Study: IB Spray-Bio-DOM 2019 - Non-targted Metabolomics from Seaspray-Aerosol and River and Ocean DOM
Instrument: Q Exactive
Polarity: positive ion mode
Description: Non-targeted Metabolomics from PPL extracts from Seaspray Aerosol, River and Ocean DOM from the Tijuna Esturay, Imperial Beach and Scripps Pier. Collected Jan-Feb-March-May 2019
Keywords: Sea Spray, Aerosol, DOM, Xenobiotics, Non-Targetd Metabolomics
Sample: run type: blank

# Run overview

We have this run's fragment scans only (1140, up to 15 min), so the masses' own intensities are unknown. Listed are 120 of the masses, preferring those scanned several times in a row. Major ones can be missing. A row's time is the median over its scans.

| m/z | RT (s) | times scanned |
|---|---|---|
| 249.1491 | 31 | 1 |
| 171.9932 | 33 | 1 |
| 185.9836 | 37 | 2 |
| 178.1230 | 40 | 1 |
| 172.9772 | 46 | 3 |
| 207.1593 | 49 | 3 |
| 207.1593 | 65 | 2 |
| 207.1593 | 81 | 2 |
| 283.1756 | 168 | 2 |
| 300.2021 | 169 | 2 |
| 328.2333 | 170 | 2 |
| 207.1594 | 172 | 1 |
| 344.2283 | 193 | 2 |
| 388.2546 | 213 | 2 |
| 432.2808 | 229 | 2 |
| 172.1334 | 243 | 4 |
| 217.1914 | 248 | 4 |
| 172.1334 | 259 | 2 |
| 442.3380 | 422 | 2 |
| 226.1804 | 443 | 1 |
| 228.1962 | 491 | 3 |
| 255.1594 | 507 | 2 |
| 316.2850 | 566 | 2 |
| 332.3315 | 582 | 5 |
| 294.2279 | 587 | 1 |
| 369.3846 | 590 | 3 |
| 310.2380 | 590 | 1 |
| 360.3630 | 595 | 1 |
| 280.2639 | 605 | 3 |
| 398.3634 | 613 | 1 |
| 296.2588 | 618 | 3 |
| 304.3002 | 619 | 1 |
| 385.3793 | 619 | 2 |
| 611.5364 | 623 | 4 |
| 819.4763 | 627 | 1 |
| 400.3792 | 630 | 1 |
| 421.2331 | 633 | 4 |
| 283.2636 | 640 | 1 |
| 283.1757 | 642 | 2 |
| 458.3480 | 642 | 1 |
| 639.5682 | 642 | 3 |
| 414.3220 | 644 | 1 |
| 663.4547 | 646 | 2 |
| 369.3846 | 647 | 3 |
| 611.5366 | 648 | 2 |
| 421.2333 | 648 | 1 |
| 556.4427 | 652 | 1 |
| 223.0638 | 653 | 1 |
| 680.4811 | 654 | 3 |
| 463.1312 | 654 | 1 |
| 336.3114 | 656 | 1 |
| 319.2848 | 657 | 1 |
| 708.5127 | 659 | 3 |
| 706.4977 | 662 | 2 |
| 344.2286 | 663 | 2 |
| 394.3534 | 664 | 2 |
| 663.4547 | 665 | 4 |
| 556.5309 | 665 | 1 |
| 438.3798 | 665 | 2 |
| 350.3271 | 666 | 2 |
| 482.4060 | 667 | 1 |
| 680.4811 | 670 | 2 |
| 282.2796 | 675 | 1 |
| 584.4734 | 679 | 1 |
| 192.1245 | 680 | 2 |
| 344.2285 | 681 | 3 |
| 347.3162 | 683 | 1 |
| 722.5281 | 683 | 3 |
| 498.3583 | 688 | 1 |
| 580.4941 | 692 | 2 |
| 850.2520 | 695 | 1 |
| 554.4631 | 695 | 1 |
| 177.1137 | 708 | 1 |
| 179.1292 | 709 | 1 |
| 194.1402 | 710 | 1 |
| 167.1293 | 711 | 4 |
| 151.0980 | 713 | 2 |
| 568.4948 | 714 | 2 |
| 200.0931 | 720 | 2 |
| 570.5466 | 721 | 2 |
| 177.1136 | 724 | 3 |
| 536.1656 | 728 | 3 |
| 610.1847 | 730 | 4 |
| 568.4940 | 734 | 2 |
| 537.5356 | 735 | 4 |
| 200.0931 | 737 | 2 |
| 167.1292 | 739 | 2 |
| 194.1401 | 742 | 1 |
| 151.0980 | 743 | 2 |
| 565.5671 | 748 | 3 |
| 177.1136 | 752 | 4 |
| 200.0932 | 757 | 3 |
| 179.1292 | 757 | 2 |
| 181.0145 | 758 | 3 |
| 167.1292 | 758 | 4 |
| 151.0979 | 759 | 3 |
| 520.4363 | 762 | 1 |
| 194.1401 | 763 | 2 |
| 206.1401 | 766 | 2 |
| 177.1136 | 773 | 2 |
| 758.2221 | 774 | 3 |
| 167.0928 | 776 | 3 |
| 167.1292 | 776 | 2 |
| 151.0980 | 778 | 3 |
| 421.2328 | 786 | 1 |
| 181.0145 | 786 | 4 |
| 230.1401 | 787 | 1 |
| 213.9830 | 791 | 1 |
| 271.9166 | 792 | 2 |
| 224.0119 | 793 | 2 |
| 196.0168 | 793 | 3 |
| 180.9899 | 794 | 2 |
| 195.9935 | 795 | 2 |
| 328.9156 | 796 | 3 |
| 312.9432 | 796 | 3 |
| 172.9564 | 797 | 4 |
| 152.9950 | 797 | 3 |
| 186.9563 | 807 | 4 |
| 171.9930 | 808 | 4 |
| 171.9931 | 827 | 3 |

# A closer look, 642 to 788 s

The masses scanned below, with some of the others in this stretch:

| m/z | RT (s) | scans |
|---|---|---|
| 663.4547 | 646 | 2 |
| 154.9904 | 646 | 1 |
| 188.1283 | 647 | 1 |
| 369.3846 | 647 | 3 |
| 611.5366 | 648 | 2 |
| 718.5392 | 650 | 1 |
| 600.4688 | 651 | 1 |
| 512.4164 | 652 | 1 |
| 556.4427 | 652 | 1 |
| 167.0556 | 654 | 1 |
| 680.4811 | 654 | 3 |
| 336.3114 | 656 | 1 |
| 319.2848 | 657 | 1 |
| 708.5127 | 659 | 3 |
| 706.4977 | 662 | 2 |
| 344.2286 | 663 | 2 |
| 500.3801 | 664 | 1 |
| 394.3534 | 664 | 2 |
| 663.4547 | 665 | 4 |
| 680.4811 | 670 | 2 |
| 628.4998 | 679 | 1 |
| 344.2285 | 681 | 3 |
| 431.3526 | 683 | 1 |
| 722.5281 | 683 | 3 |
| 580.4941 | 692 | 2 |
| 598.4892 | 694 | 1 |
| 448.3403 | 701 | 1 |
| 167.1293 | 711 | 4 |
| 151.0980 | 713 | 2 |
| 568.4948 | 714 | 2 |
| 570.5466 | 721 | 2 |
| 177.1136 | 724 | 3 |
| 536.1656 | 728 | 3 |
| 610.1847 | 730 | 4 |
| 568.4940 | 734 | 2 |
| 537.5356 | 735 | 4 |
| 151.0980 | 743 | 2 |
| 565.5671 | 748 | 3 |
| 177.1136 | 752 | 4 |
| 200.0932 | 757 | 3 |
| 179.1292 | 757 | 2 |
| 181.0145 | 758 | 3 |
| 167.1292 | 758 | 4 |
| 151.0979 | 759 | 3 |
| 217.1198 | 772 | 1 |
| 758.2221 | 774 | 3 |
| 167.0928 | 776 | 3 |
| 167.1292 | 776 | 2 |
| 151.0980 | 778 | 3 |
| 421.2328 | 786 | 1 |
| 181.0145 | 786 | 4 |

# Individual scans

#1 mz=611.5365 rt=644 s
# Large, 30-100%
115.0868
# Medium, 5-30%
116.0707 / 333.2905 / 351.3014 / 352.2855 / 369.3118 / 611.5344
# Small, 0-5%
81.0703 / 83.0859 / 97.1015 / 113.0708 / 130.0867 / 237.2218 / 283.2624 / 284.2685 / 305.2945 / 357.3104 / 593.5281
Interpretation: Ion C36H71N2O5+, likely [M+H]+ of C36H70N2O5; structure open. Likely class: Carboxylic acids and derivatives.
Peak assignments:
115.0868: C5H11N2O+
116.0707: C5H10NO2+
237.2218: C16H29O+
333.2905: C21H37N2O+
351.3014: C21H39N2O2+
352.2855: C21H38NO3+
369.3118: C21H41N2O3+
611.5344: precursor
Chance of each structure for C36H70N2O5 [M+H]+:
CCCCCCCCCCCCCC(CC(=O)NC(CCCN)C(=O)O)OC(=O)CCCCCCCCCCCC(C)C (in silico) (8%)
CCCCCCCCCCCCCCC(=O)OC(CCCCCCCCCCCCC)CC(=O)NC(CCCN)C(=O)O (in silico) (3%)
CC(C)CCCCCCCCCCCC(=O)OC(CCCCCCCCCCC(C)C)CC(=O)NC(CCCN)C(=O)O (in silico) (3%)
other (86%)

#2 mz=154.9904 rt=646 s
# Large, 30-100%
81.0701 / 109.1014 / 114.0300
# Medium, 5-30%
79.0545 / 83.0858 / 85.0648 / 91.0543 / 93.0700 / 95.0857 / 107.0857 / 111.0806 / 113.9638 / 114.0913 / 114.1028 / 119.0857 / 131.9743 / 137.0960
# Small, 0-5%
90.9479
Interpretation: Likely iron adduct ion: FeC4H7N2O+. A better scan would help confirm this.

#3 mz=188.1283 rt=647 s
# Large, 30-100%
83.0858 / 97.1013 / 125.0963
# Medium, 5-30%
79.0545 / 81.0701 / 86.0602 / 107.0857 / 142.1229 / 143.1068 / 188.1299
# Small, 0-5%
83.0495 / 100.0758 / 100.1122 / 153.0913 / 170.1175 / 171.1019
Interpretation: Ion C9H18NO3+, likely [M+H]+ of C9H17NO3; structure open.
Peak assignments:
79.0545: C6H7+
81.0701: C6H9+
83.0858: C6H11+
86.0602: C4H8NO+
97.1013: C7H13+ loss of C2H5NO3
100.1122: C6H14N+ loss of C3H4O3
107.0857: C8H11+
125.0963: C8H13O+ loss of CH5NO2
142.1229: C8H16NO+ loss of CH2O2
143.1068: C8H15O2+ loss of CH3NO
188.1299: precursor

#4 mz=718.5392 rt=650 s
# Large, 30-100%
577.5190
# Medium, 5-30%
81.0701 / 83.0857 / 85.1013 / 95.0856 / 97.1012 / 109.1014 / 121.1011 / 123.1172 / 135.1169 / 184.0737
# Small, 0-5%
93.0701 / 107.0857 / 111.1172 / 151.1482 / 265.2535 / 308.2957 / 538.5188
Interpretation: The ion is C39H77NO8P+.
Peak assignments:
81.0701: C6H9+
83.0857: C6H11+
85.1013: C6H13+
95.0856: C7H11+
97.1012: C7H13+
109.1014: C8H13+
121.1011: C9H13+
123.1172: C9H15+
135.1169: C10H15+
184.0737: C5H15NO4P+
265.2535: C18H33O+
308.2957: C20H38NO+
577.5190: C37H69O4+

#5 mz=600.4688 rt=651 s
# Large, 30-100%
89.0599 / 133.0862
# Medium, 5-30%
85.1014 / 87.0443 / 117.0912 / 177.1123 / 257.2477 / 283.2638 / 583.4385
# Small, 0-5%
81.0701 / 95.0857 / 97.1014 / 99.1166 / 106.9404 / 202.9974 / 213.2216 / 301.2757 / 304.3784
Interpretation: Tentative: Polidocanol (C30H62O10, [M+NH4]+), CCCCCCCCCCCCOCCOCCOCCOCCOCCOCCOCCOCCOCCO, or a close isomer. The spectrum does not place double bonds or branches.
Peak assignments:
85.1014: C6H13+
89.0599: C4H9O2+
117.0912: C6H13O2+
133.0862: C6H13O3+
177.1123: C8H17O4+
257.2477: C16H33O2+

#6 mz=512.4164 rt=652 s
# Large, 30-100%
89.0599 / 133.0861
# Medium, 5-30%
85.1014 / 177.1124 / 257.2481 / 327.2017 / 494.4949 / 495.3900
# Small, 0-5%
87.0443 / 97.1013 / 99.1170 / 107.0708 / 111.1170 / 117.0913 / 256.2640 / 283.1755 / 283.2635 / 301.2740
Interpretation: Likely Dodecylheptaglycol, CCCCCCCCCCCCOCCOCCOCCOCCOCCOCCOCCO or a close isomer (C26H54O8, [M+NH4]+).
Peak assignments:
85.1014: C6H13+
89.0599: C4H9O2+
97.1013: C7H13+
117.0913: C6H13O2+
133.0861: C6H13O3+
177.1124: C8H17O4+
257.2481: C16H33O2+
327.2017: C14H31O8+
495.3900: C26H55O8+ loss of NH3

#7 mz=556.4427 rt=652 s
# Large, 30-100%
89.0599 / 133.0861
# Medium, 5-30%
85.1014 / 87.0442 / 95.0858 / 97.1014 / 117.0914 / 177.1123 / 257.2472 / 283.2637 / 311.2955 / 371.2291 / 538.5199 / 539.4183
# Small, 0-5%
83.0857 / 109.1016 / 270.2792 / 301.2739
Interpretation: [M+NH4]+ of C28H58O9; a weak lead is Octaethylene glycol monododecyl ether, CCCCCCCCCCCCOCCOCCOCCOCCOCCOCCOCCOCCO or something close to it. Likely class: Organooxygen compounds.
Peak assignments:
83.0857: C6H11+
85.1014: C6H13+
87.0442: C4H7O2+
89.0599: C4H9O2+
95.0858: C7H11+
97.1014: C7H13+
109.1016: C8H13+
117.0914: C6H13O2+
133.0861: C6H13O3+
177.1123: C8H17O4+
257.2472: C16H33O2+
270.2792: C17H36NO+
283.2637: C18H35O2+
301.2739: C18H37O3+
371.2291: C16H35O9+

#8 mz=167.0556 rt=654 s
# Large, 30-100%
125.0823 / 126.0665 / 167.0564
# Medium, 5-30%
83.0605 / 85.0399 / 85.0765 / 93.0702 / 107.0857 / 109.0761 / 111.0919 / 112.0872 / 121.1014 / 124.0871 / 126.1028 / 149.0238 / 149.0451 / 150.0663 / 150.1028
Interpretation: Fragments with one fitting formula: 149.0451 C5H9O5+, 85.0399 C3H5N2O+, 83.0605 C4H7N2+.

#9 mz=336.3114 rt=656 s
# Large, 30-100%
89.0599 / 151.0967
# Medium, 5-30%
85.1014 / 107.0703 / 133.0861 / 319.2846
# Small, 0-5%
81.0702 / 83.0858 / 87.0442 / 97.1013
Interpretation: Likely Triethylene Glycol Monododecyl Ether, CCCCCCCCCCCCOCCOCCOCCO or a close isomer (C18H38O4, [M+NH4]+).
Peak assignments:
85.1014: C6H13+
107.0703: C4H11O3+
151.0967: C6H15O4+
319.2846: C18H39O4+ loss of NH3

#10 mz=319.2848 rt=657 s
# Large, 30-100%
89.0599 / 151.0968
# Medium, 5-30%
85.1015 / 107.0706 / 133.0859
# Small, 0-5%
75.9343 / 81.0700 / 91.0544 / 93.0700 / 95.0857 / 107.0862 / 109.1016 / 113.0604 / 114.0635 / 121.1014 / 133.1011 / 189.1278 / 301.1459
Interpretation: Comes out with scan 9, and together they fit one molecule, C18H38O4, as [M+NH4]+ there and [M+H]+ here. So this ion is probably C18H39O4+.
Peak assignments:
85.1015: C6H13+
107.0706: C4H11O3+
109.1016: C8H13+
113.0604: C6H9O2+
121.1014: C9H13+
133.1011: C10H13+
151.0968: C6H15O4+

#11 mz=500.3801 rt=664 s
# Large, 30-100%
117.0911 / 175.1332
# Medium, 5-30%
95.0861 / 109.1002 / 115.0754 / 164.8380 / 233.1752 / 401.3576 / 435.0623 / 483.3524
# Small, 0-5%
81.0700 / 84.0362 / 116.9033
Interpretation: Likely PPG (8), CC(O)COC(C)COC(C)COC(C)COC(C)COC(C)COC(C)COC(C)CO (C24H50O9, [M+NH4]+).
Peak assignments:
81.0700: C6H9+
95.0861: C7H11+
115.0754: C6H11O2+
117.0911: C6H13O2+
175.1332: C9H19O3+
233.1752: C12H25O4+
483.3524: C24H51O9+ loss of NH3
Chance of each structure for C24H50O9 [M+NH4]+:
PPG (8), CC(O)COC(C)COC(C)COC(C)COC(C)COC(C)COC(C)COC(C)CO (75%)
OCCCOCCCOCCCOCCCOCCCOCCCOCCCOCCCO (5%)
CC(O)COC(C)COC(C)COC(C)COCC(C)OCC(C)OCC(C)OCC(C)O (4%)
other (16%)

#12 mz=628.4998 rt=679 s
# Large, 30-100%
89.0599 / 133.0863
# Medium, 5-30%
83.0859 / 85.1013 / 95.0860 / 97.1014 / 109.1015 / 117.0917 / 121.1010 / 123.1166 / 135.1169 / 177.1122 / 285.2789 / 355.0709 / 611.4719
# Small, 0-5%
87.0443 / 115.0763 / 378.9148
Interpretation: Ion C32H70NO10+, likely [M+NH4]+ of C32H66O10; structure open. Likely class: Organooxygen compounds.
Peak assignments:
83.0859: C6H11+
85.1013: C6H13+
87.0443: C4H7O2+
89.0599: C4H9O2+
95.0860: C7H11+
97.1014: C7H13+
109.1015: C8H13+
115.0763: C6H11O2+
117.0917: C6H13O2+
121.1010: C9H13+
123.1166: C9H15+
133.0863: C6H13O3+
135.1169: C10H15+
177.1122: C8H17O4+
285.2789: C18H37O2+
611.4719: C32H67O10+ loss of NH3
Chance of each structure for C32H66O10 [M+NH4]+:
CCCCCCCCCCCCCCOCCOCCOCCOCCOCCOCCOCCOCCOCCO (52%)
other (48%)

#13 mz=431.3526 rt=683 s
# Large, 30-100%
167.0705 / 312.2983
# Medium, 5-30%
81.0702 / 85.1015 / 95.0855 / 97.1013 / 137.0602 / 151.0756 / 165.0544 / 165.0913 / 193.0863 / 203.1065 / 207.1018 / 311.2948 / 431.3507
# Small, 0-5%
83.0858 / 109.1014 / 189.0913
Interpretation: Ion C28H47O3+, likely [M+H]+ of C28H46O3; structure open.
Peak assignments:
81.0702: C6H9+
83.0858: C6H11+
85.1015: C6H13+
95.0855: C7H11+
97.1013: C7H13+
109.1014: C8H13+
137.0602: C8H9O2+
151.0756: C9H11O2+
165.0544: C9H9O3+
165.0913: C10H13O2+
167.0705: C9H11O3+
189.0913: C12H13O2+
193.0863: C11H13O3+
203.1065: C13H15O2+
207.1018: C12H15O3+
311.2948: C20H39O2+
431.3507: precursor
Chance of each structure for C28H46O3 [M+H]+:
CC(=CCC1=C(O)C(C)=C(C)C(=O)C1=O)CCCC(C)CCCC(C)CCCC(C)C (26%)
CC1=C(C)C2=C(CCC(C)(CCCC(C)CCCC(C)CCCC(C)C)O2)C(=O)C1=O (12%)
other (62%)

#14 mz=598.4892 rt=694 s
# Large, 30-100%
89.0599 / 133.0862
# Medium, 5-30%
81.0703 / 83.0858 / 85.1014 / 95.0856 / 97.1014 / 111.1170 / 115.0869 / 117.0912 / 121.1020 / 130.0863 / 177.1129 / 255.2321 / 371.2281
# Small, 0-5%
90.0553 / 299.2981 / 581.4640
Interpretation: The ion is C31H68NO9+.
Peak assignments:
81.0703: C6H9+
83.0858: C6H11+
85.1014: C6H13+
95.0856: C7H11+
97.1014: C7H13+
111.1170: C8H15+
117.0912: C6H13O2+
121.1020: C9H13+
255.2321: C16H31O2+
371.2281: C16H35O9+
581.4640: C31H65O9+ loss of NH3

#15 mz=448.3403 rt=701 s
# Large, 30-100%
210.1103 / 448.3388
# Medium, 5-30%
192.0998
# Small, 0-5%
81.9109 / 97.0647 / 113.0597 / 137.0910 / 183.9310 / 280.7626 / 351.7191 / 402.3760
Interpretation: Ion formula probably C25H47NNaO4+.
Peak assignments:
97.0647: C6H9O+
192.0998: C9H15NNaO2+
210.1103: C9H17NNaO3+
448.3388: precursor

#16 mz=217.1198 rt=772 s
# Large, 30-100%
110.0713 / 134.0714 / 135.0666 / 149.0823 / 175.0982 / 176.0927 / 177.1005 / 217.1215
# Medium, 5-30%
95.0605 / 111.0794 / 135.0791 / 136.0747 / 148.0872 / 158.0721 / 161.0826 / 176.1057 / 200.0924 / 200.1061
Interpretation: Losses from the precursor: NH3 to 200.0924. Fragments with one fitting formula: 161.0826 C8H9N4+, 149.0823 C7H9N4+, 148.0872 C8H10N3+, 135.0666 C6H7N4+, 134.0714 C7H8N3+, 110.0713 C5H8N3+, 95.0605 C5H7N2+. Often a marker: 110.0713 (histidine immonium); isomers are possible.

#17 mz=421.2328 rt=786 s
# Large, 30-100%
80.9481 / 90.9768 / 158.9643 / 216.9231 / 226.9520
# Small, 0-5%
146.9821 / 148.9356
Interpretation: The ion is C18H39NaO7P+. A better scan would help confirm this. Some main peaks are unassigned, so the spectrum may be mixed.

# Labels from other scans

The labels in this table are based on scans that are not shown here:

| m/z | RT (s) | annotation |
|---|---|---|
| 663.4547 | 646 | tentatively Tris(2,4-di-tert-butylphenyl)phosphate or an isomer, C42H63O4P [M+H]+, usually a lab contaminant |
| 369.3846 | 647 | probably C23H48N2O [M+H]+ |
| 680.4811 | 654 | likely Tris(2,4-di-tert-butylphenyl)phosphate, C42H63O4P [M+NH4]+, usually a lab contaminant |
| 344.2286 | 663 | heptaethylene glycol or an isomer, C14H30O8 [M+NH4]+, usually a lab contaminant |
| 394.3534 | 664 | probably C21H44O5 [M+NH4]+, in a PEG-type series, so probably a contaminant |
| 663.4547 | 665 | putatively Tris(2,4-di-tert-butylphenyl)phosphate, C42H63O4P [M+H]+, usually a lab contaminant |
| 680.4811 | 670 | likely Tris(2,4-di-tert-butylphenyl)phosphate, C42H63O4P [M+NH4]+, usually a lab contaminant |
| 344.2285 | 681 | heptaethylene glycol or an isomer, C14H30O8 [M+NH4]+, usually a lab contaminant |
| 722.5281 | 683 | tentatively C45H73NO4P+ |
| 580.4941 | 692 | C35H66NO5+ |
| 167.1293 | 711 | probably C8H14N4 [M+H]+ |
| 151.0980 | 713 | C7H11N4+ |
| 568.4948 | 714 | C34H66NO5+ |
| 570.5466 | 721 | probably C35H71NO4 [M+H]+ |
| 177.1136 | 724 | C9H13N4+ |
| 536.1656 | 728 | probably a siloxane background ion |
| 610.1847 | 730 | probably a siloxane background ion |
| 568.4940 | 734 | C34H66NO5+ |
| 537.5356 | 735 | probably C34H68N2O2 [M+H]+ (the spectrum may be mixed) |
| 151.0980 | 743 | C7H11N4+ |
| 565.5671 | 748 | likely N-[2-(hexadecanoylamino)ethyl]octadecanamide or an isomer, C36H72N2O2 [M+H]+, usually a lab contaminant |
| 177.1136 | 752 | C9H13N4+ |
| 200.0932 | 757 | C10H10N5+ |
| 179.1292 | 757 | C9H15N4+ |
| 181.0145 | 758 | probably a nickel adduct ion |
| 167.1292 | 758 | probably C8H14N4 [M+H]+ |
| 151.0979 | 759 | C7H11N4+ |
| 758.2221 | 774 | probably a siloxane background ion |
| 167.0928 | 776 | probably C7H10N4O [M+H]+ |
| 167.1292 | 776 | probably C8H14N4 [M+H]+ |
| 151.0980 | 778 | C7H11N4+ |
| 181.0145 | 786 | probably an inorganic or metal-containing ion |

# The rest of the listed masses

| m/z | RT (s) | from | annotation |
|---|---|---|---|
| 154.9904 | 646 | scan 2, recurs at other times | probably an iron adduct ion (perhaps background, or a peak's tail) |
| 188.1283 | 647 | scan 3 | probably C9H17NO3 [M+H]+ |
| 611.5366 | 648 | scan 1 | probably C36H70N2O5 [M+H]+ |
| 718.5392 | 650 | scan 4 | C39H77NO8P+ |
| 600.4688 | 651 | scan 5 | tentatively Polidocanol or an isomer, C30H62O10 [M+NH4]+, usually a lab contaminant |
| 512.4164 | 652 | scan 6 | likely Dodecylheptaglycol or an isomer, C26H54O8 [M+NH4]+, usually a lab contaminant |
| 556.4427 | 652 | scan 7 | tentatively Octaethylene glycol monododecyl ether or an isomer, C28H58O9 [M+NH4]+, usually a lab contaminant |
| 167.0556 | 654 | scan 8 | unlabelled |
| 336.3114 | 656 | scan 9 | likely Triethylene Glycol Monododecyl Ether or an isomer, C18H38O4 [M+NH4]+, usually a lab contaminant |
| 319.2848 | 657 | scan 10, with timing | probably [M+H]+ of the molecule that gives 336.3114 (likely Triethylene Glycol Monododecyl Ether or an isomer), usually a lab contaminant |
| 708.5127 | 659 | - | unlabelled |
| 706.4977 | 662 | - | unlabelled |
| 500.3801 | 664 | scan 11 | likely PPG (8), C24H50O9 [M+NH4]+, usually a lab contaminant |
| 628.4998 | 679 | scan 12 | probably C32H66O10 [M+NH4]+, in a PEG-type series, so probably a contaminant |
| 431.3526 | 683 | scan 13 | probably C28H46O3 [M+H]+ |
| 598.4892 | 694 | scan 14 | C31H68NO9+, in a PEG-type series, so probably a contaminant |
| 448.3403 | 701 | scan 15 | tentatively C25H47NNaO4+ |
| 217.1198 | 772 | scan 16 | unlabelled |
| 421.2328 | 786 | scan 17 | probably C18H39NaO7P+ (the spectrum may be mixed) |

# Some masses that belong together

- At 656 s, 2 masses probably come from one molecule, likely Triethylene Glycol Monododecyl Ether or an isomer (C18H38O4), usually a lab contaminant: 336.3114 [M+NH4]+ and 319.2848 [M+H]+.